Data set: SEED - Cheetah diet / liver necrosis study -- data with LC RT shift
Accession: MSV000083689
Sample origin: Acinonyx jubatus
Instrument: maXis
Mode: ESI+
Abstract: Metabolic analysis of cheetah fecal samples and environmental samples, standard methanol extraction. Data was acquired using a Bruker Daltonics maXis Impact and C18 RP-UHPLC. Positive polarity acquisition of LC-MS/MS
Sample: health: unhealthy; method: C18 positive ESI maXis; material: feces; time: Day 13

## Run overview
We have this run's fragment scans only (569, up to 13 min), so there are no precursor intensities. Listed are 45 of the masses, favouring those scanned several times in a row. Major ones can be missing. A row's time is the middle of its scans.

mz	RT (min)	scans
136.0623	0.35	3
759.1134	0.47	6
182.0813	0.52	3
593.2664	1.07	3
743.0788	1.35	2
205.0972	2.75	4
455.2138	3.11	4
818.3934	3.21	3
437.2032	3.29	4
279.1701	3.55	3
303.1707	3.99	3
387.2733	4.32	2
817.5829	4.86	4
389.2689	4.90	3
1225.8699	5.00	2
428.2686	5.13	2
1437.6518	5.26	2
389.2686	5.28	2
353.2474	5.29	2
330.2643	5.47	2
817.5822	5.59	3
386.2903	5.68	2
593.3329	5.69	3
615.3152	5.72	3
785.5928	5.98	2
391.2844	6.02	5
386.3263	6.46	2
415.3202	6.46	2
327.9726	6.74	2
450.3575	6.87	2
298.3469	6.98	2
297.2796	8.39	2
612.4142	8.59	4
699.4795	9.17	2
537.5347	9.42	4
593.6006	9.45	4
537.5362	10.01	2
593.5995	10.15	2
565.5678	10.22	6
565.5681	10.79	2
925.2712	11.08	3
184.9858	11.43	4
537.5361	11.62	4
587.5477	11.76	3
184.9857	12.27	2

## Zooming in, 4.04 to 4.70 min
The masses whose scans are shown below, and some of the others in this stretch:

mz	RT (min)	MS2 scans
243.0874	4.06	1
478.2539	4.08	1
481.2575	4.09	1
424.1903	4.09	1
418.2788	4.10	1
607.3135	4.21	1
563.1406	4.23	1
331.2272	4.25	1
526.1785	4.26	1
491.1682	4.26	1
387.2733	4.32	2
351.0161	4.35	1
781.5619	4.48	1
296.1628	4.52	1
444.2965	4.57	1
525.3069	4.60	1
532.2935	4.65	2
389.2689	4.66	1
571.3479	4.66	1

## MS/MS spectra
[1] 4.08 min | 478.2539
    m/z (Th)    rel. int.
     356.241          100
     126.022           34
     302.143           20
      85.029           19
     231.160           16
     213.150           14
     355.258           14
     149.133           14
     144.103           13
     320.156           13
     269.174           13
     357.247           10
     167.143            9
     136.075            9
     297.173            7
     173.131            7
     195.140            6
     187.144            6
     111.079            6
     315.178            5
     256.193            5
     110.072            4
Low-mass fragments fit 149.133 C11H17+, 144.103 C7H14NO2+, 85.029 C4H5O2+.

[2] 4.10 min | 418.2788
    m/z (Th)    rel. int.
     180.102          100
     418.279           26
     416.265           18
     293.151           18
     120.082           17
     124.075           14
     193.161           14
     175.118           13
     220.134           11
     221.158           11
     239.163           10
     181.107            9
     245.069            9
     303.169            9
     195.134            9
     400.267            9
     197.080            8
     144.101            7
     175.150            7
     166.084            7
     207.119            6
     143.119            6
A weak lead: CAR 14:1;O3, C21H39NO7, [M+H]+. A better scan would help confirm this. (p = 0.56).
Peak assignments:
  418.279: C21H40NO7+ (precursor)
  220.134: C13H18NO2+
  180.102: C10H14NO2+
  144.101: C7H14NO2+
  124.075: C7H10NO+

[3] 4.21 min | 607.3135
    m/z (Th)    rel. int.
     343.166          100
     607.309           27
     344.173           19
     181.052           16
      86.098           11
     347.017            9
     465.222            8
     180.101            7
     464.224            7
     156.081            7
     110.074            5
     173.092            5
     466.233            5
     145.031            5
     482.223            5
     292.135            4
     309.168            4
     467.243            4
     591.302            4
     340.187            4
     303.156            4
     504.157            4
Best ion formula, uncertain: C33H43N4O7+. A better scan would help confirm this. (p = 0.68).
Peak assignments:
  607.309: C33H43N4O7+ (precursor)
  467.243: C28H35O6+
  466.233: C26H32N3O5+
  464.224: C31H30NO3+
  344.173: C19H24N2O4+•
  343.166: C19H23N2O4+
  340.187: C16H26N3O5+
  180.101: C10H14NO2+
  173.092: C7H13N2O3+
  156.081: C11H10N+

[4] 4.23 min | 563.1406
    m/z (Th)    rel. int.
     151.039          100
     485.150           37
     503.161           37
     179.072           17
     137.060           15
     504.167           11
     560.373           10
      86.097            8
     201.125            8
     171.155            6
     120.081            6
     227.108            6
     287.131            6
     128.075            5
Low-mass fragments fit 120.081 C8H10N+, 86.097 C5H12N+.

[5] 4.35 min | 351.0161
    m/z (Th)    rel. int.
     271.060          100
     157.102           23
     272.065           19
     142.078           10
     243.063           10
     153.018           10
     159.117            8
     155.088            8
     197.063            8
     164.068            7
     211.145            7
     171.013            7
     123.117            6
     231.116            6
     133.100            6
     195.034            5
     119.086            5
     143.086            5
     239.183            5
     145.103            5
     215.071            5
Best ion formula, uncertain: C15H11O8S+. (p = 0.56).
Peak assignments:
  271.060: C15H11O5+
  215.071: C13H11O3+
  153.018: C7H5O4+

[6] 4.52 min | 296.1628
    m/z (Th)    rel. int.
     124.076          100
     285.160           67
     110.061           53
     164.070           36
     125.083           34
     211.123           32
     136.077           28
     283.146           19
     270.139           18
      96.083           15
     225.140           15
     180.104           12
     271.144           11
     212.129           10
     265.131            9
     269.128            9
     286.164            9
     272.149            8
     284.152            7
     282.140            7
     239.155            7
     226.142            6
Low-mass fragments fit 124.076 C7H10NO+, 110.061 C6H8NO+.

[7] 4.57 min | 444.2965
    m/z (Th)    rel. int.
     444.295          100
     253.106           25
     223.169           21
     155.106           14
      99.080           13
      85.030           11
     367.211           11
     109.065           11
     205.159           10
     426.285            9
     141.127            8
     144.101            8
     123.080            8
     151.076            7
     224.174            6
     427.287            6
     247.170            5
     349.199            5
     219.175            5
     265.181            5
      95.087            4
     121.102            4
Losses from the precursor: H2O to 426.285. Low-mass fragments fit 109.065 C7H9O+, 99.080 C6H11O+.

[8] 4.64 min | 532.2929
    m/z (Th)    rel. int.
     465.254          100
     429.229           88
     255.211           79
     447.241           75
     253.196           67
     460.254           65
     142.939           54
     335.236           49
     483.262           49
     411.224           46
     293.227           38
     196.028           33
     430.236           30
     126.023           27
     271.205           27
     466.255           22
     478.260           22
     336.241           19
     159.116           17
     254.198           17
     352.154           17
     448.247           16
Ion C26H46NO8S+, likely [M+H]+ of C26H45NO8S; structure open. (p = 0.88). Likely class: Steroids and steroid derivatives.
Peak assignments:
  460.254: C26H38NO4S+
  447.241: C22H39O7S+
  271.205: C19H27O+
  255.211: C19H27+
  253.196: C19H25+
  196.028: C5H10NO5S+
  126.023: C2H8NO3S+

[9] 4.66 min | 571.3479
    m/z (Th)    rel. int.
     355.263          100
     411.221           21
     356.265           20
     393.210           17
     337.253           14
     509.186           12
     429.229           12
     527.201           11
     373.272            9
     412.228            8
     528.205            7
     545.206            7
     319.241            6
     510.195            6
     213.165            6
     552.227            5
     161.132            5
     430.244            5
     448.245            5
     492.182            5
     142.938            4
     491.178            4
The ion is C30H51O10+. A better scan would help confirm this. Some main peaks are unassigned, so the spectrum may be mixed.

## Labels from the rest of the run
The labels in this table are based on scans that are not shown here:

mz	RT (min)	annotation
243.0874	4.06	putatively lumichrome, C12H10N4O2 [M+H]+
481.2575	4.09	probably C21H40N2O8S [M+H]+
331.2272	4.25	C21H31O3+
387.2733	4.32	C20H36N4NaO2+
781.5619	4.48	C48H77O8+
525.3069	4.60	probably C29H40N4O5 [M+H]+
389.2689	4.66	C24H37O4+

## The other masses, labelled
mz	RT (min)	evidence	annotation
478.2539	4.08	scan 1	unassigned
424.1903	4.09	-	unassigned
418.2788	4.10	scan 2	tentatively CAR 14:1;O3, C21H39NO7 [M+H]+
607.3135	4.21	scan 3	tentatively C33H43N4O7+
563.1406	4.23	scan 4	unassigned
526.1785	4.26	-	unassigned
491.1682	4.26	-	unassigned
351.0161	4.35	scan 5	tentatively C15H11O8S+
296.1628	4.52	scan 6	unassigned
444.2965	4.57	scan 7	unassigned
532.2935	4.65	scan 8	probably C26H45NO8S [M+H]+
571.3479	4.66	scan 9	probably C30H51O10+ (the spectrum may be mixed)